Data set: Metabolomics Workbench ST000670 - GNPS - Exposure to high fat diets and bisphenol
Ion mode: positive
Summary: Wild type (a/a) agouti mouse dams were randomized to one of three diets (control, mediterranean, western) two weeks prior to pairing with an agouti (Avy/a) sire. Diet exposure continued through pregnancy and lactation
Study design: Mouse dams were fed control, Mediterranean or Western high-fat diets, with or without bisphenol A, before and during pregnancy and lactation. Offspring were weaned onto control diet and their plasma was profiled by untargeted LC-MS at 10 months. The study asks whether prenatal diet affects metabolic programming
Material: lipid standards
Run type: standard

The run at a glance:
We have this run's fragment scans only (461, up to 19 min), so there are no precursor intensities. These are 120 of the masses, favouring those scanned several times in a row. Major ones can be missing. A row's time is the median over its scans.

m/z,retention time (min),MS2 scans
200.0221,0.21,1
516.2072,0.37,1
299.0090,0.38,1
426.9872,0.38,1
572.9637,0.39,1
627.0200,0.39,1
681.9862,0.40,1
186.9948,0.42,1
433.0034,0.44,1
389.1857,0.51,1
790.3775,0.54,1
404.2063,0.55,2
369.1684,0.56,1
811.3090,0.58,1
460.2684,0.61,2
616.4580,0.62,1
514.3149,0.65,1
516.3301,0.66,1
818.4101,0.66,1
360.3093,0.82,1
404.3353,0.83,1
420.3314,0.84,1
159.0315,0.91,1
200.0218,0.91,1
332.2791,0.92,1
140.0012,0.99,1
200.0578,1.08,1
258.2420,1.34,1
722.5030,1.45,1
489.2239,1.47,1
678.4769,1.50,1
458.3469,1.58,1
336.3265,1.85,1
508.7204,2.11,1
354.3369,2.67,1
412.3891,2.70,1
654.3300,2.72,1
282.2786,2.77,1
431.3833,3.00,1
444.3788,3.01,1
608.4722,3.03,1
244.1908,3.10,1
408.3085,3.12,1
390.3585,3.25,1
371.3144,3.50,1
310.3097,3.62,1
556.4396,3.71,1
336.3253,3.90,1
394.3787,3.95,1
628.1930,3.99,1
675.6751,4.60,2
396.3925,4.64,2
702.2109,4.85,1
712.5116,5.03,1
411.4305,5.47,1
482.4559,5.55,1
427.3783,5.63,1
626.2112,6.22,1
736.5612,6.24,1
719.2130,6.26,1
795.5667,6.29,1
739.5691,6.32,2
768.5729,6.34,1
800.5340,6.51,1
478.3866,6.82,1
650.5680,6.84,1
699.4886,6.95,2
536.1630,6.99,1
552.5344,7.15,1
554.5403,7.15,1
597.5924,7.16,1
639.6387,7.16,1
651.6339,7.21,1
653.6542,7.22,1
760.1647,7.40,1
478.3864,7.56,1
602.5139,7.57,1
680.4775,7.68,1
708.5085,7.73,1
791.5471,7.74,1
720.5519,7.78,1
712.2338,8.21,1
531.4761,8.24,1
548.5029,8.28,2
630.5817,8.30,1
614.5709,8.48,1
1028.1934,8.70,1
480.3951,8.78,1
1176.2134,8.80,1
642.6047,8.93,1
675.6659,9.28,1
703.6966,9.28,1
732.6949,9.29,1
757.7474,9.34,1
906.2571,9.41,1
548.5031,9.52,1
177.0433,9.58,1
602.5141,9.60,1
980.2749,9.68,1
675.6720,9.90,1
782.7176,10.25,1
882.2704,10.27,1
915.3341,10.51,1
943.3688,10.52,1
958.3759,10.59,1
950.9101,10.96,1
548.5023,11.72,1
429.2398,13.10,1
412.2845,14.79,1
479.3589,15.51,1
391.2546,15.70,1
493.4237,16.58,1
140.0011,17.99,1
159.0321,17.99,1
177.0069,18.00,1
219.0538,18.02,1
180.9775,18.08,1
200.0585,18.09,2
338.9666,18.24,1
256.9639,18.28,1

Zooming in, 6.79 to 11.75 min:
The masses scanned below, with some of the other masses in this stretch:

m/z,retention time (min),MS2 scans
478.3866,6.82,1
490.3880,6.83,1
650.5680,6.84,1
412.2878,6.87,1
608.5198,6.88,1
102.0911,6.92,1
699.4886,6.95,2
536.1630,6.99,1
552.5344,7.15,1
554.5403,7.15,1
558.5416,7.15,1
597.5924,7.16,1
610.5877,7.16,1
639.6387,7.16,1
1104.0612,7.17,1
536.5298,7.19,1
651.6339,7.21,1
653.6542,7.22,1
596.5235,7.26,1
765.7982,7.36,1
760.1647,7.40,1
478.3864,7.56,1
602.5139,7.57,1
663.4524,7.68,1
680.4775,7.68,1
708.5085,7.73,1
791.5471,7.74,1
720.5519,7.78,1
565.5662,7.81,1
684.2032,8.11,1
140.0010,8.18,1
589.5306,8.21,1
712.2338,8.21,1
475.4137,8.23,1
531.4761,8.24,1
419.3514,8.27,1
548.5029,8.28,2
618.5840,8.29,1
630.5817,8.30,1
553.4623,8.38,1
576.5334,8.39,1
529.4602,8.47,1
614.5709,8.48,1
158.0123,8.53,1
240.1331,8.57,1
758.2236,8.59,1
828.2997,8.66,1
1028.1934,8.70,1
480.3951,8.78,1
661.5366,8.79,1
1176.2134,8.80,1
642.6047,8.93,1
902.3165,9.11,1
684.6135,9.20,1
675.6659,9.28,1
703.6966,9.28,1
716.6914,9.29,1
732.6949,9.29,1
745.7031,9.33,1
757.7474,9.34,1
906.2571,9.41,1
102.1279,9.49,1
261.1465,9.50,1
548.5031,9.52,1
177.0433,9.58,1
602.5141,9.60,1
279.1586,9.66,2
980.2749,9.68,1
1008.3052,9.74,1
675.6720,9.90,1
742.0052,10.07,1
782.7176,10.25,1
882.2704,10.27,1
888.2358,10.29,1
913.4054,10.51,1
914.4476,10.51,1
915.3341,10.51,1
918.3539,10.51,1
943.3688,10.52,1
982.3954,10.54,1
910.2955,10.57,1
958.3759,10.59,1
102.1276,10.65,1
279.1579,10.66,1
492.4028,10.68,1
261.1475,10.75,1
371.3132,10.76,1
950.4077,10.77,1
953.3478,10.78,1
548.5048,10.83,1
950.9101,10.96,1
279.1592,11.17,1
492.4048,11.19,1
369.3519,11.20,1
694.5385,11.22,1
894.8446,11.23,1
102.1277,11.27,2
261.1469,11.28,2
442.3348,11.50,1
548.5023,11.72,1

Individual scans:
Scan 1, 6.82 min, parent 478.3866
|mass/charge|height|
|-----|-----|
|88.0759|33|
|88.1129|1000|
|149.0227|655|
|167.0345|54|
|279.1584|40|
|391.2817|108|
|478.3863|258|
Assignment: Best ion formula, uncertain: C29H52NO4+.
Assigned peaks: m/z 478.3863 precursor; m/z 391.2817 C24H39O4+ (C5H13N lost); m/z 279.1584 C16H23O4+ (C13H29N lost); m/z 167.0345 C8H7O4+; m/z 149.0227 C8H5O3+; m/z 88.1129 C5H14N+

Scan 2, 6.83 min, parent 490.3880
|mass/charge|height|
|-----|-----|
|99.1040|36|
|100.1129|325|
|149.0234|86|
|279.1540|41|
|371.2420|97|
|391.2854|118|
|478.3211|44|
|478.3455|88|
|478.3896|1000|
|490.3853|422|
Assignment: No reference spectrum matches. Tentative formulas, best first: C30H52NO4+, score 0.70. If right, neutral C30H51NO4, [M+H]+. If C30H52NO4+: peaks explained: 391.2854 C24H39O4+, 149.0234 C8H5O3+, 100.1129 C6H14N+.

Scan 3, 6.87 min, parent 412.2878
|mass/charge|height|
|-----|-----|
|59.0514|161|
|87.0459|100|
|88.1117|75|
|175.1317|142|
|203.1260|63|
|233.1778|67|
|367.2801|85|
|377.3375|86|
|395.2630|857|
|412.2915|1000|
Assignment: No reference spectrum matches. Tentative formulas, best first: C23H42NO3S+, score 0.44. Mass differences fit NH3 to 395.2630. Fragments with one fitting formula: 88.1117 C5H14N+.

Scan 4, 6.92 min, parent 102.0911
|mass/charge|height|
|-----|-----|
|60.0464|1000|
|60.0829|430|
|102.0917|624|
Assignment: Best ion formula, uncertain: C5H12NO+.

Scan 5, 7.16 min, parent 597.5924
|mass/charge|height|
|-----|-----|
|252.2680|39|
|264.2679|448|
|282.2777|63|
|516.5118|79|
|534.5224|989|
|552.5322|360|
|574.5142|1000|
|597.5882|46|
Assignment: Best ion formula, uncertain: C37H77N2O3+.
Assigned peaks: m/z 597.5882 precursor; m/z 552.5322 C35H70NO3+ (C2H7N lost); m/z 534.5224 C35H68NO2+; m/z 516.5118 C35H66NO+; m/z 282.2777 C18H36NO+; m/z 264.2679 C18H34N+

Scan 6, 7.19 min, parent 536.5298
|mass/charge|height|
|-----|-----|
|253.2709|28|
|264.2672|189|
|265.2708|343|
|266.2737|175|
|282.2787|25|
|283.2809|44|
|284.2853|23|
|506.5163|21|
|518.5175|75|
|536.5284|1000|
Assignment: Best ion formula, uncertain: C35H68NO2+. What was isolated is the M+2 isotope of that ion.

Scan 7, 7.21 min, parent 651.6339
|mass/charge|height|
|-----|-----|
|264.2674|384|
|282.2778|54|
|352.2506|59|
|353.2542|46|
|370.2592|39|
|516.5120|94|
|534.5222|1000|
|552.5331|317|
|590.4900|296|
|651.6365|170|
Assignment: Probably Cer 41:2;O2, C41H79NO3, as [M+NH4]+.
Assigned peaks: m/z 651.6365 precursor; m/z 552.5331 C35H70NO3+ (C6H13N lost); m/z 534.5222 C35H68NO2+ (C6H15NO lost); m/z 282.2778 C18H36NO+; m/z 264.2674 C18H34N+

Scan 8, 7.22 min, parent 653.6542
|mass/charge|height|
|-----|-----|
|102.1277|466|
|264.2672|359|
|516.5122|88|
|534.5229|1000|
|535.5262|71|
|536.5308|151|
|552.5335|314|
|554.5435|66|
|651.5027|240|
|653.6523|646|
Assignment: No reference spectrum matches. Tentative formulas, best first: C41H85N2O3+, score 0.10. Fragments with one fitting formula: 102.1277 C6H16N+.

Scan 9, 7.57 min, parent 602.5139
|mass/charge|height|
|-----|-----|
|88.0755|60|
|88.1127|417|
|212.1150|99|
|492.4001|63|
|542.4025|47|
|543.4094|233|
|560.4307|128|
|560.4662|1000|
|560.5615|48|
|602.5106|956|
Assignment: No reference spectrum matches. Tentative formulas, best first: C38H68NO4+, score 0.23. Mass differences fit C3H6 to 560.4662. Fragments with one fitting formula: 88.1127 C5H14N+, 88.0755 C4H10NO+.

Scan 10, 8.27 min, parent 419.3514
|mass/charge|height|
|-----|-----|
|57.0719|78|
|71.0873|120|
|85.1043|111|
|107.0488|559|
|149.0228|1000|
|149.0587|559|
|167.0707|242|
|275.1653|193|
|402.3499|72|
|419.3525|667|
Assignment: Best ion formula, uncertain: C27H47O3+. A better scan would help confirm this.

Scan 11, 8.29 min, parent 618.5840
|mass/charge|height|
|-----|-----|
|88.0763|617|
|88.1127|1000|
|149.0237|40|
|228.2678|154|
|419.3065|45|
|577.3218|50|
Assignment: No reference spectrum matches. Tentative formulas, best first: C40H76NO3+, score 0.43. Fragments with one fitting formula: 88.1127 C5H14N+, 88.0763 C4H10NO+.

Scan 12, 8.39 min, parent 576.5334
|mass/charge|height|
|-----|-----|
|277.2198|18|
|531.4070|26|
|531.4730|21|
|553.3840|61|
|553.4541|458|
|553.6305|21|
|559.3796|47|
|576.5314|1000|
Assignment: Best ion formula, uncertain: C37H70NO3+. A better scan would help confirm this.

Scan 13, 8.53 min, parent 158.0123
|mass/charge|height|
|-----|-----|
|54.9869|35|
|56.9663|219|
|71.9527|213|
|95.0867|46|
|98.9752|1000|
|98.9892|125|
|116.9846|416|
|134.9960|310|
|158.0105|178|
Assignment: Likely inorganic or metal-containing ion.

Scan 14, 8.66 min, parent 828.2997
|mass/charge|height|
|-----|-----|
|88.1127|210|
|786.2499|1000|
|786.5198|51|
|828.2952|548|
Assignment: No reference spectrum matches. No formula scored well. Mass differences fit C3H6 to 786.2499. Fragments with one fitting formula: 88.1127 C5H14N+.

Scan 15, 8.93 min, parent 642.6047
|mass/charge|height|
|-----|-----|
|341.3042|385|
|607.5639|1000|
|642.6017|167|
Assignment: Best ion formula, uncertain: C39H80NO5+.
Assigned peaks: m/z 642.6017 precursor; m/z 607.5639 C39H75O4+ (H2O + NH3 lost); m/z 341.3042 C21H41O3+

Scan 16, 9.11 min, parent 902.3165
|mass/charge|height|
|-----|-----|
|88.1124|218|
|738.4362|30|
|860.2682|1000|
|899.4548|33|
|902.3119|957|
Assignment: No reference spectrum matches. No formula scored well. Mass differences fit C3H6 to 860.2682. Fragments with one fitting formula: 88.1124 C5H14N+.

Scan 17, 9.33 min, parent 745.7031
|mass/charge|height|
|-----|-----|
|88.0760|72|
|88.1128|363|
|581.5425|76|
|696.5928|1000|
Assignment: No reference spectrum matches. No formula scored well. Fragments with one fitting formula: 88.1128 C5H14N+, 88.0760 C4H10NO+.

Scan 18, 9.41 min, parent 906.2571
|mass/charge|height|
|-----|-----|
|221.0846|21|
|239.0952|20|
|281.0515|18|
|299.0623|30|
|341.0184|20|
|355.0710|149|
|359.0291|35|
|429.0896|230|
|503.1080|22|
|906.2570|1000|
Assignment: Likely siloxane background ion.

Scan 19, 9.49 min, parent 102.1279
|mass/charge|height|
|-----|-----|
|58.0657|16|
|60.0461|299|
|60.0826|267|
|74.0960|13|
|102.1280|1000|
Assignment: Best ion formula, uncertain: C6H16N+.

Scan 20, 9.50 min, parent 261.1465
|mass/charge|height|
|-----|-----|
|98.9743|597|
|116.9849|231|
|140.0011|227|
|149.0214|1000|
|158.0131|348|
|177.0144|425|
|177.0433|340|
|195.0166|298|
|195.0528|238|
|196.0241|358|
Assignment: Best ion formula, uncertain: C16H21O3+. This ion alone may not settle the call. Much of the strong signal is not assigned to this ion.

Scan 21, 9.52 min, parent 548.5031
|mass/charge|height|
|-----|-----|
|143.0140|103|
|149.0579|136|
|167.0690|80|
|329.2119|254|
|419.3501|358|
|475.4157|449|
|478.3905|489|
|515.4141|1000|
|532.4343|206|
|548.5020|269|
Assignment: The ion is C35H66NO3+. A better scan would help confirm this. Much of the strong signal is not assigned to this ion.

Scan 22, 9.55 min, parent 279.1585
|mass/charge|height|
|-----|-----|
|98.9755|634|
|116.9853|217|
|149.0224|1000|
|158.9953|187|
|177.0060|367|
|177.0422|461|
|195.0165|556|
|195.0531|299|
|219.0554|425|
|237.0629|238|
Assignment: The ion is C16H23O4+. May be an in-source fragment. Much of the strong signal is not assigned to this ion.

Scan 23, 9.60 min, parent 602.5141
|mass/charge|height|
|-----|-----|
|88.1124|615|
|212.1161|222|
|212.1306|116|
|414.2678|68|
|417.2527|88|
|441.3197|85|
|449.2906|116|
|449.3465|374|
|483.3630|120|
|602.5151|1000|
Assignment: Best ion formula, uncertain: C38H68NO4+.
Assigned peaks: m/z 602.5151 precursor; m/z 449.3465 C27H47NO4+•; m/z 88.1124 C5H14N+

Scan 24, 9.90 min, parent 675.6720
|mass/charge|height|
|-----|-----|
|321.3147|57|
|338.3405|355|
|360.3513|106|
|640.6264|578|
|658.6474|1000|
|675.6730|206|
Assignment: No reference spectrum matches. Tentative formulas, best first: C44H87N2O2+, score 0.85. If C44H87N2O2+: fragments: 658.6474 C44H84NO2+, 338.3405 C22H44NO+, 321.3147 C22H41O+. Mass differences fit NH3 to 658.6474.

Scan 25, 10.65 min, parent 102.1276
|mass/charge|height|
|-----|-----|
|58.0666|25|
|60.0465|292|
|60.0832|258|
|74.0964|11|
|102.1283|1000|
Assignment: Best ion formula, uncertain: C6H16N+.

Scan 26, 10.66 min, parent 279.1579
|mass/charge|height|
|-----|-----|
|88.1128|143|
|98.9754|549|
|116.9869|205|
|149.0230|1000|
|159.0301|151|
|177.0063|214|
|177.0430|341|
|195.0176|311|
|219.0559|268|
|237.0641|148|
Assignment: Likely formula C16H22O4 ([M+H]+, ion C16H23O4+). Much of the strong signal is not assigned to this ion.

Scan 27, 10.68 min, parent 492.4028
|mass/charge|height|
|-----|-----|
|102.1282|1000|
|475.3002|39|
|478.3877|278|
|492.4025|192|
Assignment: Best ion formula, uncertain: C30H54NO4+.
Assigned peaks: m/z 492.4025 precursor; m/z 478.3877 C29H52NO4+ (CH2 lost); m/z 102.1282 C6H16N+

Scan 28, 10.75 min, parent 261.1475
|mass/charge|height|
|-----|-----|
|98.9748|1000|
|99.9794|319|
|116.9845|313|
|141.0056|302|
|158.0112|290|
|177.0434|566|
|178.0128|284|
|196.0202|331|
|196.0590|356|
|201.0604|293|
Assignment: Best ion formula, uncertain: C16H21O3+. This ion alone may not settle the call. Much of the strong signal is not assigned to this ion.

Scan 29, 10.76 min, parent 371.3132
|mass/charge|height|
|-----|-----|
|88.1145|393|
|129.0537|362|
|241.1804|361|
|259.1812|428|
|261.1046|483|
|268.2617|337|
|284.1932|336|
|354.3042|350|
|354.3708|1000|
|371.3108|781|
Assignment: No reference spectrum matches. No formula scored well.

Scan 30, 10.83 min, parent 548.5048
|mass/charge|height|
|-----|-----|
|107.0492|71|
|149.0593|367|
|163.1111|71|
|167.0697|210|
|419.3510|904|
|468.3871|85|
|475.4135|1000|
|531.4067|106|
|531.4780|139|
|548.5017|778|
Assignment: [M+NH4]+ of C35H62O3; probably Irganox 1076, CCCCCCCCCCCCCCCCCCOC(=O)CCc1cc(C(C)(C)C)c(O)c(C(C)(C)C)c1 or a near isomer. Likely class: Fatty Acyls.
Assigned peaks: m/z 548.5017 precursor; m/z 531.4780 C35H63O3+ (NH3 lost); m/z 475.4135 C31H55O3+ (C4H11N lost); m/z 419.3510 C27H47O3+ (C8H19N lost); m/z 167.0697 C9H11O3+; m/z 163.1111 C11H15O+; m/z 149.0593 C9H9O2+; m/z 107.0492 C7H7O+

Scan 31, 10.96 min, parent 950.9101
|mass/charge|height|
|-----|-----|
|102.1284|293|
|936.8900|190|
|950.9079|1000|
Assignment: Best ion formula, uncertain: C60H120NO6+.
Assigned peaks: m/z 950.9079 precursor; m/z 936.8900 C59H118NO6+ (CH2 lost)

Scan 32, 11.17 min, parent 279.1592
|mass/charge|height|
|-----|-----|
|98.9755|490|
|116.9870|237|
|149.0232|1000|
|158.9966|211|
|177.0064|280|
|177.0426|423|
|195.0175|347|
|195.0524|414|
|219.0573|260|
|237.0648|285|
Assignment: The ion is C16H23O4+. May be an in-source fragment. Much of the strong signal is not assigned to this ion.

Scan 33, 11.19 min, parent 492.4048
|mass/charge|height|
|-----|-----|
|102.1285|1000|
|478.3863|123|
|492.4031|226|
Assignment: Best ion formula, uncertain: C30H54NO4+.
Assigned peaks: m/z 492.4031 precursor; m/z 478.3863 C29H52NO4+ (CH2 lost); m/z 102.1285 C6H16N+

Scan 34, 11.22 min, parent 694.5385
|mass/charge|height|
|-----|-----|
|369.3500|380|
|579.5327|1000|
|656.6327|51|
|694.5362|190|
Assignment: The ion is C37H77NO8P+. A better scan would help confirm this.

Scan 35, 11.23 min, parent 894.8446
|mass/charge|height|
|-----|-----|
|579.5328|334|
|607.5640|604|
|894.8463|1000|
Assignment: Likely formula C56H108O6 ([M+NH4]+, ion C56H112NO6+). Likely class: Glycerolipids.
Assigned peaks: m/z 894.8463 precursor; m/z 607.5640 C39H75O4+; m/z 579.5328 C37H71O4+

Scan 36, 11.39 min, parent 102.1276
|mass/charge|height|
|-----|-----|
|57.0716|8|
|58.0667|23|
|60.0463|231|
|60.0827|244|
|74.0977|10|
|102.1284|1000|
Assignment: Best ion formula, uncertain: C6H16N+.

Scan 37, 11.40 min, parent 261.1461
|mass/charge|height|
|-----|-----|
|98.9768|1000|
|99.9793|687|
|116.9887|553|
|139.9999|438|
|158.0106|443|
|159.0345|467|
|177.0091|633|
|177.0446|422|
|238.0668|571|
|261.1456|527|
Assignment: Best ion formula, uncertain: C16H21O3+. This ion alone may not settle the call. Much of the strong signal is not assigned to this ion.

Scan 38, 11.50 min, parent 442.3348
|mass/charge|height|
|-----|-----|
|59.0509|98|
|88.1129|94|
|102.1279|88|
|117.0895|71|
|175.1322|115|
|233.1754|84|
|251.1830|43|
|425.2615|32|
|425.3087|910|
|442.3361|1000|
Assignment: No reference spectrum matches. No formula scored well. Mass differences fit NH3 to 425.3087. Fragments with one fitting formula: 102.1279 C6H16N+, 88.1129 C5H14N+.

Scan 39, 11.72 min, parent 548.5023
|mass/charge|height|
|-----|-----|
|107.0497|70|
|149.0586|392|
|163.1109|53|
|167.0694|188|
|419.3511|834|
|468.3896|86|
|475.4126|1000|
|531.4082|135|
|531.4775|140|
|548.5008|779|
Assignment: [M+NH4]+ of C35H62O3; probably Irganox 1076, CCCCCCCCCCCCCCCCCCOC(=O)CCc1cc(C(C)(C)C)c(O)c(C(C)(C)C)c1 or a near isomer. Likely class: Fatty Acyls.
Assigned peaks: m/z 548.5008 precursor; m/z 531.4775 C35H63O3+ (NH3 lost); m/z 475.4126 C31H55O3+ (C4H11N lost); m/z 419.3511 C27H47O3+ (C8H19N lost); m/z 167.0694 C9H11O3+; m/z 163.1109 C11H15O+; m/z 149.0586 C9H9O2+; m/z 107.0497 C7H7O+

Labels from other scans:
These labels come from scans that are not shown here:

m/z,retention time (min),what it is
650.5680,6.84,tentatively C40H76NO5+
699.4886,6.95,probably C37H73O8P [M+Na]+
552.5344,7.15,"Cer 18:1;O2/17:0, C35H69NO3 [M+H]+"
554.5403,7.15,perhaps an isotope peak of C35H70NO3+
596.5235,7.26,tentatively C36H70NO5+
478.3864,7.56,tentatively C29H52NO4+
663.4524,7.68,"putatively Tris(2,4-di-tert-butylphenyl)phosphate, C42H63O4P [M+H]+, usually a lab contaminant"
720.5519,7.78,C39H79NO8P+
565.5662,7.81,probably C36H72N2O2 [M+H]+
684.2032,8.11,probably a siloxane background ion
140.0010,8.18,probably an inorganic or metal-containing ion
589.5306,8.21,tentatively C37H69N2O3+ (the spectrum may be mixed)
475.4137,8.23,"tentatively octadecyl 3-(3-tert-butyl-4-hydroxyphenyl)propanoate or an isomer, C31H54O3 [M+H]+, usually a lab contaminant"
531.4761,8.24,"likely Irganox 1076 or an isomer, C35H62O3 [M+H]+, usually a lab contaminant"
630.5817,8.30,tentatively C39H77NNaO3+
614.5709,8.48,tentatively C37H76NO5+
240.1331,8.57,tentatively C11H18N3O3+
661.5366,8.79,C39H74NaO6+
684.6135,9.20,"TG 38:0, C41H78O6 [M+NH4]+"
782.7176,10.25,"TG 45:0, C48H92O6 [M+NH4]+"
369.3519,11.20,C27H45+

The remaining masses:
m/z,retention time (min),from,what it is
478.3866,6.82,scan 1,tentatively C29H52NO4+
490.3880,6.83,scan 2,not assigned
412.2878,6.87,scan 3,not assigned
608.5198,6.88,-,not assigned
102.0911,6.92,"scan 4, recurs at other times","tentatively C5H12NO+ (perhaps background, or a peak's tail)"
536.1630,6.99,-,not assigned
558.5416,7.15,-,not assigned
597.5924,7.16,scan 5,tentatively C37H77N2O3+
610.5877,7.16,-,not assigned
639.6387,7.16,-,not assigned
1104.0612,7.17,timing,probably [2M+H]+ of the molecule that gives 552.5344 (Cer 18:1;O2/17:0)
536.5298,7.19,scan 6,perhaps an isotope peak of C35H68NO2+
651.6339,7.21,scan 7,"likely Cer 41:2;O2, C41H79NO3 [M+NH4]+"
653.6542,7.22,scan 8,not assigned
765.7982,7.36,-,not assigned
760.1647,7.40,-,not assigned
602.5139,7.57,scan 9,not assigned
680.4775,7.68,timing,"probably [M+NH4]+ of the molecule that gives 663.4524 (putatively Tris(2,4-di-tert-butylphenyl)phosphate), usually a lab contaminant"
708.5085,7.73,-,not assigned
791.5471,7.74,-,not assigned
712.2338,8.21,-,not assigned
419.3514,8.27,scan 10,tentatively C27H47O3+
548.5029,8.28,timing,"probably [M+NH4]+ of the molecule that gives 531.4761 (likely Irganox 1076 or an isomer), usually a lab contaminant"
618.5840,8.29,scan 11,not assigned
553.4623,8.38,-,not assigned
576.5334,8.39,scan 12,tentatively C37H70NO3+
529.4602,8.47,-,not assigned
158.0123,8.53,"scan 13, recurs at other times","probably an inorganic or metal-containing ion (perhaps background, or a peak's tail)"
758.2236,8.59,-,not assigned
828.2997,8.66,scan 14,not assigned
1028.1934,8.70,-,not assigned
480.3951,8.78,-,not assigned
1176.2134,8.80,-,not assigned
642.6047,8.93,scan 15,tentatively C39H80NO5+
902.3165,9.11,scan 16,not assigned
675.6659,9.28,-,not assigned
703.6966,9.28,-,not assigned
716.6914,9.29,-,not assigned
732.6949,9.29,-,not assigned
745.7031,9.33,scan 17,not assigned
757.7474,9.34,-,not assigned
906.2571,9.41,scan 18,probably a siloxane background ion
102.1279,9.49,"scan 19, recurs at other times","tentatively C6H16N+ (perhaps background, or a peak's tail)"
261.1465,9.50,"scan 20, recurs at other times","tentatively C16H21O3+ (the spectrum may be mixed) (perhaps background, or a peak's tail)"
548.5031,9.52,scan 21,probably C35H66NO3+ (the spectrum may be mixed)
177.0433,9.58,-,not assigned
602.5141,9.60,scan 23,tentatively C38H68NO4+
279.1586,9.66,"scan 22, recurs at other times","probably C16H23O4+ (the spectrum may be mixed) (perhaps background, or a peak's tail)"
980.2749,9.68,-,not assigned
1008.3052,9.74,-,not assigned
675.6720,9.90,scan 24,not assigned
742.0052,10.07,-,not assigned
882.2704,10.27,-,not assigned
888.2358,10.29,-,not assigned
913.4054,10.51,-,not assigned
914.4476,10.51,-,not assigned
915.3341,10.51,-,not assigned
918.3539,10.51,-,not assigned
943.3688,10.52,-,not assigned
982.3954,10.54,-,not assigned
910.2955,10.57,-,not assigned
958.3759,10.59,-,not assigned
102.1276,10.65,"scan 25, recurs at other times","tentatively C6H16N+ (perhaps background, or a peak's tail)"
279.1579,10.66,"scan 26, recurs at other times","probably C16H22O4 [M+H]+ (the spectrum may be mixed) (perhaps background, or a peak's tail)"
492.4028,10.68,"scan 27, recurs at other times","tentatively C30H54NO4+ (perhaps background, or a peak's tail)"
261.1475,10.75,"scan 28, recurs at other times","tentatively C16H21O3+ (the spectrum may be mixed) (perhaps background, or a peak's tail)"
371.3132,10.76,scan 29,not assigned
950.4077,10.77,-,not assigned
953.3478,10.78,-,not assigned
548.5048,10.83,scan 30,"likely Irganox 1076 or an isomer, C35H62O3 [M+NH4]+, usually a lab contaminant"
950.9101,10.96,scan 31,tentatively C60H120NO6+
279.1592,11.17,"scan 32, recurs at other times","probably C16H23O4+ (the spectrum may be mixed) (perhaps background, or a peak's tail)"
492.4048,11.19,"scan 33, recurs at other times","tentatively C30H54NO4+ (perhaps background, or a peak's tail)"
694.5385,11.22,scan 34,probably C37H77NO8P+
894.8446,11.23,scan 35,probably C56H108O6 [M+NH4]+
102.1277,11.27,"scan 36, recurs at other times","tentatively C6H16N+ (perhaps background, or a peak's tail)"
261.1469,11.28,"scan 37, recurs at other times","tentatively C16H21O3+ (the spectrum may be mixed) (perhaps background, or a peak's tail)"
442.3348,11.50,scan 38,not assigned
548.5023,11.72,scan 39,"likely Irganox 1076 or an isomer, C35H62O3 [M+NH4]+, usually a lab contaminant"

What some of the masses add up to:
- At 7.15 min, 2 masses probably come from one molecule, Cer 18:1;O2/17:0 (C35H69NO3): 552.5344 [M+H]+ and 1104.0612 [2M+H]+.
- At 7.68 min, 2 masses probably come from one molecule, putatively Tris(2,4-di-tert-butylphenyl)phosphate (C42H63O4P), usually a lab contaminant: 663.4524 [M+H]+ and 680.4775 [M+NH4]+.
- At 8.24 min, 2 masses probably come from one molecule, likely Irganox 1076 or an isomer (C35H62O3), usually a lab contaminant: 531.4761 [M+H]+ and 548.5029 [M+NH4]+.